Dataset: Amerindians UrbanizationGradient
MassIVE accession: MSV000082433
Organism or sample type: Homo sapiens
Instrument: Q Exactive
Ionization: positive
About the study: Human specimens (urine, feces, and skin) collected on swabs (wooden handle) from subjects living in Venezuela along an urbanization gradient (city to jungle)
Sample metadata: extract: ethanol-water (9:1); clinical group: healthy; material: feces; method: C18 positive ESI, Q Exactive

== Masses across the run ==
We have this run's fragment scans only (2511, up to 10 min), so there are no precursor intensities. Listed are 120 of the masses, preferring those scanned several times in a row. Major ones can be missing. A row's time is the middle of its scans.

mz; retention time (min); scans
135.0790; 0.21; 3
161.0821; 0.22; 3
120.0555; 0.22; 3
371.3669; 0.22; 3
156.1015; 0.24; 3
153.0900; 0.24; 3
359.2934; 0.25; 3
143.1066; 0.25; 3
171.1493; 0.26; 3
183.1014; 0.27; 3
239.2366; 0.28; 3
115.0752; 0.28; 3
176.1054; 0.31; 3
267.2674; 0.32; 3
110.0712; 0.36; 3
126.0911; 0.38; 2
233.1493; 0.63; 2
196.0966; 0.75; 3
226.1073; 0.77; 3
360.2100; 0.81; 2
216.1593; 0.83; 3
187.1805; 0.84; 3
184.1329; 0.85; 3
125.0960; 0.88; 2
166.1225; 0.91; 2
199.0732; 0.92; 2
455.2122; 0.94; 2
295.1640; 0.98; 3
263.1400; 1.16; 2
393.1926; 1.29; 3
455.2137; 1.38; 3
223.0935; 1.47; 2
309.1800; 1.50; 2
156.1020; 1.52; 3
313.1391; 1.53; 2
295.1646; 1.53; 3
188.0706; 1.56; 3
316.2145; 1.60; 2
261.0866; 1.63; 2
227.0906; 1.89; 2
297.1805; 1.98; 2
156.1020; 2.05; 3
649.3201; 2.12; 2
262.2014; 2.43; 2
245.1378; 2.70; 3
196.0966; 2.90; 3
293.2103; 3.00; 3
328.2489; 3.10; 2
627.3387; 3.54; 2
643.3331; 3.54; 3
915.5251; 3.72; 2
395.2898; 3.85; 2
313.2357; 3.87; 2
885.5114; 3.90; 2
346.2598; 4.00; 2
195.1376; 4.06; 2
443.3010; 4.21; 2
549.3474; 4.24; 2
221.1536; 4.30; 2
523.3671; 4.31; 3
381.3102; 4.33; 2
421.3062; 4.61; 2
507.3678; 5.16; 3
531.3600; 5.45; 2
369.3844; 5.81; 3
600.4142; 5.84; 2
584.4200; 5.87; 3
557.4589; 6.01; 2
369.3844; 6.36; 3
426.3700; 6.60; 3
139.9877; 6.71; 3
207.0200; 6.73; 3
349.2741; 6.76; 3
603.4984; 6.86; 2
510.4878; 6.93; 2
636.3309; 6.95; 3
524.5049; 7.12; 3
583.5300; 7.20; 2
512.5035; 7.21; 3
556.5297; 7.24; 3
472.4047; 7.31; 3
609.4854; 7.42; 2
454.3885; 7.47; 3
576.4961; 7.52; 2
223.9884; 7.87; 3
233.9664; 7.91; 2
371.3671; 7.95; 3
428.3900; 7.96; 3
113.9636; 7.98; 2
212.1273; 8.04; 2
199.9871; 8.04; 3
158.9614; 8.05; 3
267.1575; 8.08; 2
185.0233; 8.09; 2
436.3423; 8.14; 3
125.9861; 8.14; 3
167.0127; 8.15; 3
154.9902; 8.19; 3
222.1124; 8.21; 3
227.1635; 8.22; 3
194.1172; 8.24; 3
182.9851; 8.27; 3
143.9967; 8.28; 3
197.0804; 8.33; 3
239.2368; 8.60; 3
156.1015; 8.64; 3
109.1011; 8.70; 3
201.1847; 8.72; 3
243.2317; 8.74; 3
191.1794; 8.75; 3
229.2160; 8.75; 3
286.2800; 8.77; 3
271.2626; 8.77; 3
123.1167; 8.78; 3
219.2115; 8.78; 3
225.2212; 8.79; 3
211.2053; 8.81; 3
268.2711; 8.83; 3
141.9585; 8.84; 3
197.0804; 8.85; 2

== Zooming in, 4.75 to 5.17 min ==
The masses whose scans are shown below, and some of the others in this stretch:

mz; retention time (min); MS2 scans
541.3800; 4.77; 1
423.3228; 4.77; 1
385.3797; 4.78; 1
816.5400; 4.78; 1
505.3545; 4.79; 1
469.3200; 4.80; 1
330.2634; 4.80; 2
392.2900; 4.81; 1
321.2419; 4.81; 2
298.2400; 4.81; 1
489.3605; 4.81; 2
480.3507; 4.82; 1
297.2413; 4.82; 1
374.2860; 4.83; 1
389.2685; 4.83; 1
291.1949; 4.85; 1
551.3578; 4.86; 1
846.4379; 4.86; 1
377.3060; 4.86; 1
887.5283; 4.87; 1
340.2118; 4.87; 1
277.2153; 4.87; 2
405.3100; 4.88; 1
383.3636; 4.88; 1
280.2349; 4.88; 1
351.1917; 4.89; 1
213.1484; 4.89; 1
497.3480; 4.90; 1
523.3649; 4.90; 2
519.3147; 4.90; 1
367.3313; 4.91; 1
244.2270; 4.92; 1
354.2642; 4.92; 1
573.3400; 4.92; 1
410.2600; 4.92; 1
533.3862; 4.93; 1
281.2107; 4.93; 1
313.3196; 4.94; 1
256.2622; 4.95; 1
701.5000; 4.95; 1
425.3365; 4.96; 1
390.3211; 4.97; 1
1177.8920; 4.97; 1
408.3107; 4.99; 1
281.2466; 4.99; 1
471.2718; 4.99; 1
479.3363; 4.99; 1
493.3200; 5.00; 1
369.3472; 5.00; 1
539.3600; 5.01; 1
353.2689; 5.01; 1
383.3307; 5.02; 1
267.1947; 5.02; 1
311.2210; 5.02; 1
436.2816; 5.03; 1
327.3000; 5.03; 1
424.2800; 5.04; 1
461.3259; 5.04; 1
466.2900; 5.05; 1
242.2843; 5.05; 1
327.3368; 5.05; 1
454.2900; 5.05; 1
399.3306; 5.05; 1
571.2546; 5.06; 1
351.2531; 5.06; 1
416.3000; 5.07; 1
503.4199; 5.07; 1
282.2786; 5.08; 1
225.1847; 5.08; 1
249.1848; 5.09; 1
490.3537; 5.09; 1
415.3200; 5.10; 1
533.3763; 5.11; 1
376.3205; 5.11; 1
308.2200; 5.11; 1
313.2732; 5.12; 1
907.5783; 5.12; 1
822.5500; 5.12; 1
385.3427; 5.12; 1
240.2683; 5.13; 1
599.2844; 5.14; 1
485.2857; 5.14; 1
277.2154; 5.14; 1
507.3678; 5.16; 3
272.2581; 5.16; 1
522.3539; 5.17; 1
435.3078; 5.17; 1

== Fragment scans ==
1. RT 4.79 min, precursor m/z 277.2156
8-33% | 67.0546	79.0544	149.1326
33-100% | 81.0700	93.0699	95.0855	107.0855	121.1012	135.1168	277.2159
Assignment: Composition C18H29O2+; not identified further. (p = 1.00).
Peak assignments: m/z 67.0546 C5H7+; m/z 79.0544 C6H7+ (loss of C12H22O2); m/z 81.0700 C6H9+ (loss of C12H20O2); m/z 93.0699 C7H9+ (loss of C11H20O2); m/z 95.0855 C7H11+ (loss of C11H18O2); m/z 107.0855 C8H11+ (loss of C10H18O2); m/z 149.1326 C11H17+ (loss of C7H12O2); m/z 277.2159 C18H29O2+ (precursor)

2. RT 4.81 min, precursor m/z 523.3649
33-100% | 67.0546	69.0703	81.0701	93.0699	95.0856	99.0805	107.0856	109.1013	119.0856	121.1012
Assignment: Ion formula probably C30H51O7+. This ion alone may not settle the call. (p = 0.76).
Peak assignments: m/z 67.0546 C5H7+; m/z 69.0703 C5H9+; m/z 81.0701 C6H9+; m/z 93.0699 C7H9+; m/z 95.0856 C7H11+; m/z 99.0805 C6H11O+; m/z 107.0856 C8H11+; m/z 109.1013 C8H13+; m/z 119.0856 C9H11+

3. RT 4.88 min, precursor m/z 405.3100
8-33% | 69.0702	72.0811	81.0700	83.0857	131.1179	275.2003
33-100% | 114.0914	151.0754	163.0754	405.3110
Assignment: Ion formula probably C24H41N2O3+. This ion alone may not settle the call. (p = 0.67).
Peak assignments: m/z 69.0702 C5H9+; m/z 72.0811 C4H10N+; m/z 81.0700 C6H9+; m/z 83.0857 C6H11+; m/z 114.0914 C6H12NO+; m/z 131.1179 C6H15N2O+; m/z 151.0754 C9H11O2+; m/z 163.0754 C10H11O2+; m/z 275.2003 C18H27O2+ (loss of C6H14N2O); m/z 405.3110 C24H41N2O3+ (precursor)

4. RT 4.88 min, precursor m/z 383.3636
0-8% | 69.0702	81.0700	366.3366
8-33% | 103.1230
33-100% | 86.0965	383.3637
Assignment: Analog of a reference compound (CCCCCCCCCCCCCCC(=O)NCCCCCN); mass difference +56.0262, +C3H4O. Formula C23H46N2O2, [M+H]+. The formula is firmer than the structure.
Peak assignments: m/z 81.0700 C6H9+; m/z 86.0965 C5H12N+; m/z 103.1230 C5H15N2+; m/z 366.3366 C23H44NO2+ (loss of NH3); m/z 383.3637 C23H47N2O2+ (precursor)

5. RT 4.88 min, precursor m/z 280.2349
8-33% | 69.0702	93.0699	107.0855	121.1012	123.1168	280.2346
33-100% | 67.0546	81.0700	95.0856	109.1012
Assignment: Composition C18H31O2+; not identified further. (p = 0.96) Class: Fatty Acyls. What was isolated is the M+1 isotope of that ion.

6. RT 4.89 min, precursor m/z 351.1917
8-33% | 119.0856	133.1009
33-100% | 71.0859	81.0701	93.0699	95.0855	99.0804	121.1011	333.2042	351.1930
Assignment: Fragments with one fitting formula: 133.1009 C10H13+, 119.0856 C9H11+, 95.0855 C7H11+, 93.0699 C7H9+, 81.0701 C6H9+, 71.0859 C5H11+.

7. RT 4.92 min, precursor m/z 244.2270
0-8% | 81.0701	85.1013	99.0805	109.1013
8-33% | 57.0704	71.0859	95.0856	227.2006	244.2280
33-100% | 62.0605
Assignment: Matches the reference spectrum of N-lauroylethanolamine. Formula C14H29NO2, ion [M+H]+, structure C(CCCCCCCCCC)C(=O)NCCO. Shorthand NAE 12:0. Chain isomers are possible. Class: Organonitrogen compounds.
Peak assignments: m/z 57.0704 C4H9+ (loss of C10H21NO2); m/z 62.0605 C2H8NO+ (loss of C12H22O); m/z 71.0859 C5H11+ (loss of C9H19NO2); m/z 81.0701 C6H9+; m/z 85.1013 C6H13+ (loss of C8H17NO2); m/z 95.0856 C7H11+; m/z 109.1013 C8H13+; m/z 227.2006 C14H27O2+ (loss of NH3); m/z 244.2280 C14H30NO2+ (precursor)

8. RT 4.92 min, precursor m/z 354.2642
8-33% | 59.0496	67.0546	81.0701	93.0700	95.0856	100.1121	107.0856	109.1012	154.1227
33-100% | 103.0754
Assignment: Composition C20H36NO4+; not identified further. (p = 0.99).
Peak assignments: m/z 59.0496 C3H7O+; m/z 67.0546 C5H7+; m/z 81.0701 C6H9+; m/z 93.0700 C7H9+; m/z 95.0856 C7H11+; m/z 100.1121 C6H14N+; m/z 103.0754 C5H11O2+; m/z 107.0856 C8H11+; m/z 109.1012 C8H13+; m/z 154.1227 C9H16NO+

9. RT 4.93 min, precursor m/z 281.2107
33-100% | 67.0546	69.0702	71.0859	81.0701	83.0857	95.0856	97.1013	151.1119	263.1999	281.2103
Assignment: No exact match. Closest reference: FA 18:3;O2 ([M+H-H2O]+ 293.2111), shifted by -12.0000 (-C). That gives C17H29O3+. The link is tentative.
Peak assignments: m/z 67.0546 C5H7+; m/z 69.0702 C5H9+; m/z 71.0859 C5H11+; m/z 81.0701 C6H9+; m/z 83.0857 C6H11+ (loss of C11H18O3); m/z 95.0856 C7H11+ (loss of C10H18O3); m/z 97.1013 C7H13+ (loss of C10H16O3); m/z 151.1119 C10H15O+ (loss of C7H14O2); m/z 263.1999 C17H27O2+ (loss of H2O); m/z 281.2103 C17H29O3+ (precursor)

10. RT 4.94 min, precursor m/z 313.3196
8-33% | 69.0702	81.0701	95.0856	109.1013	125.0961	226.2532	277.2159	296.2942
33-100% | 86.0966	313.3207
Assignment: C19H41N2O+; most likely C19H40N2O as [M+H]+. No structure assigned. (p = 0.95). Class: Fatty Acyls.
Peak assignments: m/z 69.0702 C5H9+; m/z 81.0701 C6H9+; m/z 86.0966 C5H12N+; m/z 95.0856 C7H11+; m/z 109.1013 C8H13+; m/z 125.0961 C8H13O+; m/z 226.2532 C15H32N+ (loss of C4H9NO); m/z 296.2942 C19H38NO+ (loss of NH3); m/z 313.3207 C19H41N2O+ (precursor)

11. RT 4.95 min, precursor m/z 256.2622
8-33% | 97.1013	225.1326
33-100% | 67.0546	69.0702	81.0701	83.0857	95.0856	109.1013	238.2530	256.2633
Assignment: Composition C16H34NO+; not identified further. (p = 1.00).
Peak assignments: m/z 67.0546 C5H7+; m/z 69.0702 C5H9+ (loss of C11H25NO); m/z 81.0701 C6H9+; m/z 83.0857 C6H11+ (loss of C10H23NO); m/z 95.0856 C7H11+; m/z 97.1013 C7H13+ (loss of C9H21NO); m/z 109.1013 C8H13+; m/z 238.2530 C16H32N+ (loss of H2O); m/z 256.2633 C16H34NO+ (precursor)

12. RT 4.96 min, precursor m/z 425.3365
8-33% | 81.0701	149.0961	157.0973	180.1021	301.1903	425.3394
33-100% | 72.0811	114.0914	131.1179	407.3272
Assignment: Ion formula probably C24H45N2O4+. This ion alone may not settle the call. (p = 0.82).
Peak assignments: m/z 72.0811 C4H10N+; m/z 81.0701 C6H9+; m/z 114.0914 C6H12NO+; m/z 131.1179 C6H15N2O+; m/z 149.0961 C10H13O+; m/z 157.0973 C7H13N2O2+; m/z 180.1021 C10H14NO2+; m/z 407.3272 C24H43N2O3+ (loss of H2O); m/z 425.3394 C24H45N2O4+ (precursor)

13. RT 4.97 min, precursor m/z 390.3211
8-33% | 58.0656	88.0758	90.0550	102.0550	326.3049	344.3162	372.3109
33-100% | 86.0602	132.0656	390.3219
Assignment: C21H44NO5+; most likely C21H43NO5 as [M+H]+. No structure assigned. (p = 0.98).
Ranked candidates for C21H43NO5 [M+H]+: CCCCCCCCCCCCCCC(O)C(O)C(CO)NC(C)C(=O)O (in silico) 0.18; something else 0.82
Peak assignments: m/z 58.0656 C3H8N+; m/z 86.0602 C4H8NO+; m/z 88.0758 C4H10NO+; m/z 90.0550 C3H8NO2+; m/z 102.0550 C4H8NO2+; m/z 132.0656 C5H10NO3+; m/z 326.3049 C20H40NO2+ (loss of CH2O2 + H2O); m/z 344.3162 C20H42NO3+ (loss of CH2O2); m/z 372.3109 C21H42NO4+ (loss of H2O); m/z 390.3219 C21H44NO5+ (precursor)

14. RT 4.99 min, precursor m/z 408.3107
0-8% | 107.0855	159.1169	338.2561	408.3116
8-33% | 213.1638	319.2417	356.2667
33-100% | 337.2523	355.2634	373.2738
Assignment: [M+NH4]+ of C24H38O4; a weak lead is 7alpha-hydroxy-3-oxo-5beta-cholan-24-oate, CC(CCC(=O)O)C1CCC2C3C(O)CC4CC(=O)CCC4(C)C3CCC12C or something close to it. (p = 0.68). Class: Steroids and steroid derivatives.
Peak assignments: m/z 107.0855 C8H11+; m/z 159.1169 C12H15+; m/z 213.1638 C16H21+; m/z 319.2417 C24H31+; m/z 337.2523 C24H33O+; m/z 355.2634 C24H35O2+ (loss of 2 H2O + NH3); m/z 373.2738 C24H37O3+ (loss of H2O + NH3); m/z 408.3116 C24H42NO4+ (precursor)

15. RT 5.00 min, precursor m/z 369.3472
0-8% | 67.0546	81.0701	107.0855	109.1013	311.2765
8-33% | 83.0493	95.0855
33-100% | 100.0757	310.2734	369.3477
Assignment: Composition C22H45N2O2+; not identified further. (p = 0.98).
Peak assignments: m/z 67.0546 C5H7+; m/z 81.0701 C6H9+; m/z 83.0493 C5H7O+; m/z 95.0855 C7H11+; m/z 100.0757 C5H10NO+; m/z 107.0855 C8H11+; m/z 109.1013 C8H13+; m/z 310.2734 C19H36NO2+ (loss of C3H9N); m/z 369.3477 C22H45N2O2+ (precursor)

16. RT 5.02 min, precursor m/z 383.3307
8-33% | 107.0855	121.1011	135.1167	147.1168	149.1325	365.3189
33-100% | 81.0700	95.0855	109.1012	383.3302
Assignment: 24-oxocholesterol (LMST01010133), C27H44O2, [M+H-H2O]+, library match (level 2). SMILES CC(C)C(=O)CCC(C)C1CCC2C3CC=C4CC(O)CCC4(C)C3CCC12C. Compound class: Lipids and lipid-like molecules > Steroids and steroid derivatives.
Peak assignments: m/z 81.0700 C6H9+; m/z 95.0855 C7H11+; m/z 107.0855 C8H11+; m/z 109.1012 C8H13+; m/z 147.1168 C11H15+; m/z 149.1325 C11H17+; m/z 365.3189 C27H41+ (loss of H2O); m/z 383.3302 C27H43O+ (precursor)

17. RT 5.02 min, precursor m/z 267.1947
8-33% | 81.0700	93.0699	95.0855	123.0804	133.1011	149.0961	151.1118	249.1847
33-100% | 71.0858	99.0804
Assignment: Tentatively the lipid FA 16:3;O (C16H26O3, [M+H]+). (p = 0.57).
Peak assignments: m/z 71.0858 C5H11+ (loss of C11H16O3); m/z 81.0700 C6H9+ (loss of C10H18O3); m/z 93.0699 C7H9+ (loss of C9H18O3); m/z 95.0855 C7H11+ (loss of C9H16O3); m/z 99.0804 C6H11O+ (loss of C10H16O2); m/z 123.0804 C8H11O+ (loss of C8H16O2); m/z 133.1011 C10H13+ (loss of C6H14O3); m/z 149.0961 C10H13O+ (loss of C6H14O2); m/z 151.1118 C10H15O+ (loss of C6H12O2); m/z 249.1847 C16H25O2+ (loss of H2O)

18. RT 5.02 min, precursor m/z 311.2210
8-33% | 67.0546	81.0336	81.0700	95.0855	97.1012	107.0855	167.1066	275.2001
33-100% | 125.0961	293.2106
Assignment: Composition C18H31O4+; not identified further. (p = 1.00).
Peak assignments: m/z 67.0546 C5H7+; m/z 81.0336 C5H5O+; m/z 81.0700 C6H9+; m/z 95.0855 C7H11+; m/z 97.1012 C7H13+; m/z 107.0855 C8H11+; m/z 125.0961 C8H13O+ (loss of C10H18O3); m/z 167.1066 C10H15O2+ (loss of C8H16O2); m/z 275.2001 C18H27O2+ (loss of 2 H2O); m/z 293.2106 C18H29O3+ (loss of H2O)

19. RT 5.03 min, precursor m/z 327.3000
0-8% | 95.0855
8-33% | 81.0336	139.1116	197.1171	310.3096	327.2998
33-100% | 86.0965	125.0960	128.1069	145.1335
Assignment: C19H39N2O2+; most likely C19H38N2O2 as [M+H]+. No structure assigned. (p = 0.93). Class: Carboximidic acids and derivatives.
Ranked candidates for C19H38N2O2 [M+H]+: CCCCCCCCCCCC(=O)NCCCCCNC(C)=O (in silico) 0.20; something else 0.80
Peak assignments: m/z 81.0336 C5H5O+; m/z 86.0965 C5H12N+; m/z 95.0855 C7H11+; m/z 125.0960 C8H13O+; m/z 128.1069 C7H14NO+ (loss of C12H25NO); m/z 139.1116 C9H15O+ (loss of C10H24N2O); m/z 145.1335 C7H17N2O+ (loss of C12H22O); m/z 327.2998 C19H39N2O2+ (precursor)

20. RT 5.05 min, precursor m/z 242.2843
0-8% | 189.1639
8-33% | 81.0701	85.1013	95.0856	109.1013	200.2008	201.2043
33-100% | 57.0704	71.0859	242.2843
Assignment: Composition C16H36N+; not identified further. This scan alone may not settle the call. (p = 0.98).
Peak assignments: m/z 57.0704 C4H9+ (loss of C12H27N); m/z 71.0859 C5H11+ (loss of C11H25N); m/z 85.1013 C6H13+ (loss of C10H23N); m/z 242.2843 C16H36N+ (precursor)

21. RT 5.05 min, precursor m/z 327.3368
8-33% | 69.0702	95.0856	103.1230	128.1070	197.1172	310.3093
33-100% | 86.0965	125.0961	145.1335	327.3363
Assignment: C20H43N2O+; most likely C20H42N2O as [M+H]+. No structure assigned. (p = 0.95). Class: Fatty Acyls.
Peak assignments: m/z 69.0702 C5H9+; m/z 86.0965 C5H12N+; m/z 95.0856 C7H11+; m/z 103.1230 C5H15N2+; m/z 125.0961 C8H13O+; m/z 128.1070 C7H14NO+ (loss of C13H29N); m/z 145.1335 C7H17N2O+ (loss of C13H26); m/z 310.3093 C20H40NO+ (loss of NH3); m/z 327.3363 C20H43N2O+ (precursor)

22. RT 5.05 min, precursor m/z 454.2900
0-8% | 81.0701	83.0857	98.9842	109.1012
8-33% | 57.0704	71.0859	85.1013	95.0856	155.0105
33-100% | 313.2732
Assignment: lysophosphatidylethanolamine; LPE 16:0; C21H44NO7P; [M+H]+.
Peak assignments: m/z 57.0704 C4H9+; m/z 71.0859 C5H11+; m/z 81.0701 C6H9+; m/z 83.0857 C6H11+; m/z 85.1013 C6H13+; m/z 95.0856 C7H11+; m/z 98.9842 H4O4P+; m/z 109.1012 C8H13+; m/z 155.0105 C3H8O5P+; m/z 313.2732 C19H37O3+ (loss of C2H8NO4P)

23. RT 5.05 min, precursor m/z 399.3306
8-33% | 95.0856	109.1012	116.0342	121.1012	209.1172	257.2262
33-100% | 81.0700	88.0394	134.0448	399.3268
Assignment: Fragments with one fitting formula: 116.0342 C4H6NO3+, 109.1012 C8H13+, 95.0856 C7H11+, 88.0394 C3H6NO2+, 81.0700 C6H9+.

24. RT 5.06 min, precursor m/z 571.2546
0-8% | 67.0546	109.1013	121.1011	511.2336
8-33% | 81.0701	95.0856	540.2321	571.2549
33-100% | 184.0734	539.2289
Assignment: Losses from the precursor: CH4O to 539.2289. Formula candidates: C31H39O10+ 0.82. The first would be C31H38O10 as [M+H]+. Under C31H39O10+: peaks explained: 539.2289 C30H35O9+, 511.2336 C29H35O8+, 109.1013 C8H13+, 95.0856 C7H11+, 81.0701 C6H9+, 67.0546 C5H7+.

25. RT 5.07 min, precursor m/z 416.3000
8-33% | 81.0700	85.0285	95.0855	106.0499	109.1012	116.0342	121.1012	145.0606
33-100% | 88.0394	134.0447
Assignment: C22H42NO6+; most likely C22H41NO6 as [M+H]+. No structure assigned. (p = 0.97). Class: Carboxylic acids and derivatives.
Ranked candidates for C22H41NO6 [M+H]+: 2-(12-hydroxyoctadecanoylamino)butanedioic acid, CCCCCCC(O)CCCCCCCCCCC(=O)NC(CC(=O)O)C(=O)O 0.46; 3-hydroxyoctadecanoyl aspartic acid, CCCCCCCCCCCCCCCC(O)CC(=O)NC(CC(=O)O)C(=O)O (in silico) 0.03; something else 0.51
Peak assignments: m/z 81.0700 C6H9+; m/z 85.0285 C4H5O2+; m/z 88.0394 C3H6NO2+; m/z 95.0855 C7H11+; m/z 106.0499 C3H8NO3+; m/z 109.1012 C8H13+; m/z 116.0342 C4H6NO3+; m/z 134.0447 C4H8NO4+

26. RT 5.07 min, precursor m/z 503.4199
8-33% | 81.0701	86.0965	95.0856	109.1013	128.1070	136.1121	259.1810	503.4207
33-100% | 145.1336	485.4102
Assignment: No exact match. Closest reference: a known compound, CC(=O)NCCCCCNC1CCC2(C)C(C1)CC(O)C1C2CCC2(C)C(C(C)CCC(=O)O)CCC12 ([M+H]+ 519.4156), shifted by -15.9949 (-O). So [M+H]+ of C31H54N2O3. Reads as one oxygen fewer (a deoxy form). The formula is firmer than the structure.
Peak assignments: m/z 81.0701 C6H9+; m/z 86.0965 C5H12N+; m/z 95.0856 C7H11+; m/z 109.1013 C8H13+; m/z 128.1070 C7H14NO+; m/z 145.1336 C7H17N2O+; m/z 485.4102 C31H53N2O2+ (loss of H2O); m/z 503.4207 C31H55N2O3+ (precursor)

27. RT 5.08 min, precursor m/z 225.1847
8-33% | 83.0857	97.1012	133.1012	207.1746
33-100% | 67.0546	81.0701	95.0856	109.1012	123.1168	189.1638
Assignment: Composition C14H25O2+; not identified further. (p = 1.00).
Peak assignments: m/z 67.0546 C5H7+ (loss of C9H18O2); m/z 81.0701 C6H9+ (loss of C8H16O2); m/z 83.0857 C6H11+ (loss of C8H14O2); m/z 95.0856 C7H11+ (loss of C7H14O2); m/z 97.1012 C7H13+ (loss of C7H12O2); m/z 109.1012 C8H13+ (loss of C6H12O2); m/z 123.1168 C9H15+ (loss of C5H10O2); m/z 189.1638 C14H21+ (loss of 2 H2O); m/z 207.1746 C14H23O+ (loss of H2O)

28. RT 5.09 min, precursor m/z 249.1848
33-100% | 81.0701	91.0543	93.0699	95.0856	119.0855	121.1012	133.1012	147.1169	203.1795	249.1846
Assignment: Elutes with scan 17, and together they fit one molecule, C16H26O3, as [M+H]+ there and [M+H-H2O]+ here. The ion is then C16H25O2+.
Peak assignments: m/z 81.0701 C6H9+ (loss of C10H16O2); m/z 91.0543 C7H7+ (loss of C9H18O2); m/z 93.0699 C7H9+ (loss of C9H16O2); m/z 95.0856 C7H11+ (loss of C9H14O2); m/z 119.0855 C9H11+ (loss of C7H14O2); m/z 133.1012 C10H13+ (loss of C6H12O2); m/z 147.1169 C11H15+ (loss of C5H10O2); m/z 203.1795 C15H23+ (loss of CH2O2); m/z 249.1846 C16H25O2+ (precursor)

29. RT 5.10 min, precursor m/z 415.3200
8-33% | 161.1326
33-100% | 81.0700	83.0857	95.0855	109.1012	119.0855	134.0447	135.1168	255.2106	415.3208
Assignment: Composition C27H43O3+; not identified further. This scan alone may not settle the call. (p = 0.97).
Peak assignments: m/z 81.0700 C6H9+; m/z 83.0857 C6H11+; m/z 95.0855 C7H11+; m/z 109.1012 C8H13+; m/z 119.0855 C9H11+; m/z 161.1326 C12H17+; m/z 255.2106 C19H27+ (loss of C8H16O3); m/z 415.3208 C27H43O3+ (precursor)

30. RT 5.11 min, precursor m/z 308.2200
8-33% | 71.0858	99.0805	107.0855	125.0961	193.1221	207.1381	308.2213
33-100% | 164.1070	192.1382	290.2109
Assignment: Composition C18H30NO3+; not identified further. (p = 0.99).
Peak assignments: m/z 71.0858 C5H11+; m/z 99.0805 C6H11O+; m/z 107.0855 C8H11+; m/z 125.0961 C8H13O+ (loss of C10H17NO2); m/z 164.1070 C10H14NO+ (loss of C8H16O2); m/z 192.1382 C12H18NO+ (loss of C6H12O2); m/z 193.1221 C12H17O2+ (loss of C6H13NO); m/z 207.1381 C13H19O2+ (loss of C5H11NO); m/z 290.2109 C18H28NO2+ (loss of H2O); m/z 308.2213 C18H30NO3+ (precursor)

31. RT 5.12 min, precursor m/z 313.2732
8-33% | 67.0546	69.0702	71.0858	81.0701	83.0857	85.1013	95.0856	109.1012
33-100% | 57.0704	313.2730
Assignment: Composition C19H37O3+; not identified further. (p = 1.00). Class: Glycerolipids. Possibly formed in the source.
Peak assignments: m/z 57.0704 C4H9+; m/z 67.0546 C5H7+; m/z 69.0702 C5H9+; m/z 71.0858 C5H11+; m/z 81.0701 C6H9+; m/z 83.0857 C6H11+; m/z 85.1013 C6H13+; m/z 95.0856 C7H11+; m/z 109.1012 C8H13+; m/z 313.2730 C19H37O3+ (precursor)

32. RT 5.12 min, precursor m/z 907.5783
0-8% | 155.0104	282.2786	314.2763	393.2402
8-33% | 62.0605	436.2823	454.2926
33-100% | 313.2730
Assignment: Elutes with scan 22, and together they fit one molecule, C21H44NO7P, as [M+H]+ there and [2M+H]+ here. So this ion is probably C42H89N2O14P2+.
Peak assignments: m/z 62.0605 C2H8NO+; m/z 155.0104 C3H8O5P+; m/z 282.2786 C18H36NO+; m/z 313.2730 C19H37O3+

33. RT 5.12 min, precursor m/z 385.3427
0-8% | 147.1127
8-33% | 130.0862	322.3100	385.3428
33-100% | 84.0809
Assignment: C22H45N2O3+; most likely C22H44N2O3 as [M+H]+. No structure assigned. (p = 0.99). Class: Carboxylic acids and derivatives.
Ranked candidates for C22H44N2O3 [M+H]+: 2-amino-6-(hexadecanoylamino)hexanoic acid, CCCCCCCCCCCCCCCC(=O)NCCCCC(N)C(=O)O 0.18; Lys-C16:0, CCCCCCCCCCCCCCCC(=O)NC(CCCCN)C(=O)O 0.12; something else 0.70
Peak assignments: m/z 84.0809 C5H10N+; m/z 130.0862 C6H12NO2+; m/z 147.1127 C6H15N2O2+; m/z 322.3100 C21H40NO+ (loss of CH5NO2); m/z 385.3428 C22H45N2O3+ (precursor)

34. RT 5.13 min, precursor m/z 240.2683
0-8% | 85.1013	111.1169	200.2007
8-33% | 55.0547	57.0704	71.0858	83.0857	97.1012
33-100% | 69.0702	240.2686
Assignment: Composition C16H34N+; not identified further. (p = 1.00).
Peak assignments: m/z 55.0547 C4H7+ (loss of C12H27N); m/z 57.0704 C4H9+ (loss of C12H25N); m/z 69.0702 C5H9+ (loss of C11H25N); m/z 71.0858 C5H11+ (loss of C11H23N); m/z 83.0857 C6H11+ (loss of C10H23N); m/z 85.1013 C6H13+ (loss of C10H21N); m/z 97.1012 C7H13+ (loss of C9H21N); m/z 111.1169 C8H15+ (loss of C8H19N); m/z 240.2686 C16H34N+ (precursor)

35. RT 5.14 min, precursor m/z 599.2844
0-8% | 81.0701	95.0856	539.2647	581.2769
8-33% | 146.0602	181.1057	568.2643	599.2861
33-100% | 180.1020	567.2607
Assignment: Ion formula probably C34H39N4O6+. (p = 0.55).
Peak assignments: m/z 81.0701 C6H9+; m/z 95.0856 C7H11+; m/z 146.0602 C9H8NO+; m/z 180.1020 C10H14NO2+; m/z 539.2647 C32H35N4O4+ (loss of C2H4O2); m/z 567.2607 C33H35N4O5+ (loss of CH4O); m/z 581.2769 C34H37N4O5+ (loss of H2O); m/z 599.2861 C34H39N4O6+ (precursor)

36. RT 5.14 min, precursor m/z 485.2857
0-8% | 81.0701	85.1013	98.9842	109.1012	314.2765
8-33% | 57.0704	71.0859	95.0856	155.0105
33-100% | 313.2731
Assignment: C22H45O9P, [M+H]+: LPG 16:0 or an isomer (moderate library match). Branching and the place of the chain on the backbone are not determined. Class: lysophosphatidylglycerol.
Peak assignments: m/z 109.1012 C8H13+; m/z 155.0105 C3H8O5P+; m/z 313.2731 C19H37O3+ (loss of C3H9O6P)

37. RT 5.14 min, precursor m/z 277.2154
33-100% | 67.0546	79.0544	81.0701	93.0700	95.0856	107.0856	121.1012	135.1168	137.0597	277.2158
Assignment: Composition C18H29O2+; not identified further. (p = 1.00). Class: Fatty Acyls.
Peak assignments: m/z 67.0546 C5H7+; m/z 79.0544 C6H7+ (loss of C12H22O2); m/z 81.0701 C6H9+ (loss of C12H20O2); m/z 93.0700 C7H9+ (loss of C11H20O2); m/z 95.0856 C7H11+ (loss of C11H18O2); m/z 107.0856 C8H11+ (loss of C10H18O2); m/z 137.0597 C8H9O2+ (loss of C10H20); m/z 277.2158 C18H29O2+ (precursor)

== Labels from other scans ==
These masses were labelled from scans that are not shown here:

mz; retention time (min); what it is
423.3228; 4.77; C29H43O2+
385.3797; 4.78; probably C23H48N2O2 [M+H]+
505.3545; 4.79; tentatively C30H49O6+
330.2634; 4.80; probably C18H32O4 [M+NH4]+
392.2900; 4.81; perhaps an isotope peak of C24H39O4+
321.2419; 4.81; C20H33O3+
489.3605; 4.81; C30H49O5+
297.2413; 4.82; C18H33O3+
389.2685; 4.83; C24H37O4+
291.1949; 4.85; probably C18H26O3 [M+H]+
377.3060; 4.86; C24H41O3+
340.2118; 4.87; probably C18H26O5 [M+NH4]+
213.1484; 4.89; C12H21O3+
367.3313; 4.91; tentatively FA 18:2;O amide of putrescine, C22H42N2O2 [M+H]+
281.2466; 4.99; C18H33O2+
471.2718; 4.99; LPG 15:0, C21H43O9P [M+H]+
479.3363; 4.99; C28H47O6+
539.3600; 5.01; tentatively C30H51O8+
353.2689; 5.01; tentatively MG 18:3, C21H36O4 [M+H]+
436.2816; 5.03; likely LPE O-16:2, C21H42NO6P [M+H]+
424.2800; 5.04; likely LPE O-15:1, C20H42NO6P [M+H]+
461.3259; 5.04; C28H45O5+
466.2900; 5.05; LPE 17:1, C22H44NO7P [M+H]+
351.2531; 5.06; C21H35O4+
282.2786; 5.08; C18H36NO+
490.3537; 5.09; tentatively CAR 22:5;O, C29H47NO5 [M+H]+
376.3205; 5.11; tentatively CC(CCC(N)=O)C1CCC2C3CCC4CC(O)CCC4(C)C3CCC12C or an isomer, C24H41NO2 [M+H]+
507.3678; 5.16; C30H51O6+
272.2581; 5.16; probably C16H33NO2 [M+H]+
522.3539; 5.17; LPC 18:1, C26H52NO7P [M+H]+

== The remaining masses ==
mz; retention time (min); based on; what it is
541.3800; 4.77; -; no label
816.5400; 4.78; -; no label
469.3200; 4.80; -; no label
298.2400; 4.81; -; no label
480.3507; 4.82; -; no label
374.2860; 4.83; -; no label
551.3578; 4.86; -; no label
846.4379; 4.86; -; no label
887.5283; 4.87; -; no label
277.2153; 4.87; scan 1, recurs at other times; C18H29O2+ (perhaps background, or a peak's tail)
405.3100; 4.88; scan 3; tentatively C24H41N2O3+
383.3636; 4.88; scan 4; probably C23H46N2O2 [M+H]+
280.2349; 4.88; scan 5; perhaps an isotope peak of C18H31O2+
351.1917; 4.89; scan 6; no label
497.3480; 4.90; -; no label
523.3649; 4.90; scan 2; tentatively C30H51O7+
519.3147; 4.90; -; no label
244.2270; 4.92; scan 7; putatively N-lauroylethanolamine or an isomer, C14H29NO2 [M+H]+
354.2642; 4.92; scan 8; C20H36NO4+
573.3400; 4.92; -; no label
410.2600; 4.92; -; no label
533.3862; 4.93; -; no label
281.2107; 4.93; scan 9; C17H29O3+
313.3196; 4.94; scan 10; probably C19H40N2O [M+H]+
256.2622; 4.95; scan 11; C16H34NO+
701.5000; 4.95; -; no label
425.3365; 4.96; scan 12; tentatively C24H45N2O4+
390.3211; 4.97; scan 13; probably C21H43NO5 [M+H]+
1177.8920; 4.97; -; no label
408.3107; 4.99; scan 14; tentatively 7alpha-hydroxy-3-oxo-5beta-cholan-24-oate or an isomer, C24H38O4 [M+NH4]+
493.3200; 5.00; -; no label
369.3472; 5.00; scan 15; C22H45N2O2+
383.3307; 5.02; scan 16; putatively 24-oxocholesterol (LMST01010133), C27H44O2 [M+H-H2O]+
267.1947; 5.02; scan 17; tentatively FA 16:3;O, C16H26O3 [M+H]+
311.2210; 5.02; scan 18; C18H31O4+
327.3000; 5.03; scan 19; probably C19H38N2O2 [M+H]+
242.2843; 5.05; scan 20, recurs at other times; probably C16H36N+ (perhaps background, or a peak's tail)
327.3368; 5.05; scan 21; probably C20H42N2O [M+H]+
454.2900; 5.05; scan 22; LPE 16:0, C21H44NO7P [M+H]+
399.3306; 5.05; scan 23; no label
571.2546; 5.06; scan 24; no label
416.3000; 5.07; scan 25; probably C22H41NO6 [M+H]+
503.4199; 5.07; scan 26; probably C31H54N2O3 [M+H]+
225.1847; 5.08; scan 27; C14H25O2+
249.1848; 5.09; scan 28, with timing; probably [M+H-H2O]+ of the molecule that gives 267.1947 (tentatively FA 16:3;O)
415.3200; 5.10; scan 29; probably C27H43O3+
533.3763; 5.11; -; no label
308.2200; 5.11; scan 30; C18H30NO3+
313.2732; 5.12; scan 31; C19H37O3+
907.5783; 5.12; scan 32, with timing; probably [2M+H]+ of the molecule that gives 454.2900 (LPE 16:0)
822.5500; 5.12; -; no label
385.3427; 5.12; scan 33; probably C22H44N2O3 [M+H]+
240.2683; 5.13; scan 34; C16H34N+
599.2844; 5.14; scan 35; tentatively C34H39N4O6+
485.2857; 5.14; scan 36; tentatively LPG 16:0 or an isomer, C22H45O9P [M+H]+
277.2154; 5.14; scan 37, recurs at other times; C18H29O2+ (perhaps background, or a peak's tail)
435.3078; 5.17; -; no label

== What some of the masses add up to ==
- At 5.02 min, 2 masses probably come from one molecule, tentatively FA 16:3;O (C16H26O3): 267.1947 [M+H]+ and 249.1848 [M+H-H2O]+.
- At 5.05 min, 2 masses probably come from one molecule, LPE 16:0 (C21H44NO7P): 454.2900 [M+H]+ and 907.5783 [2M+H]+.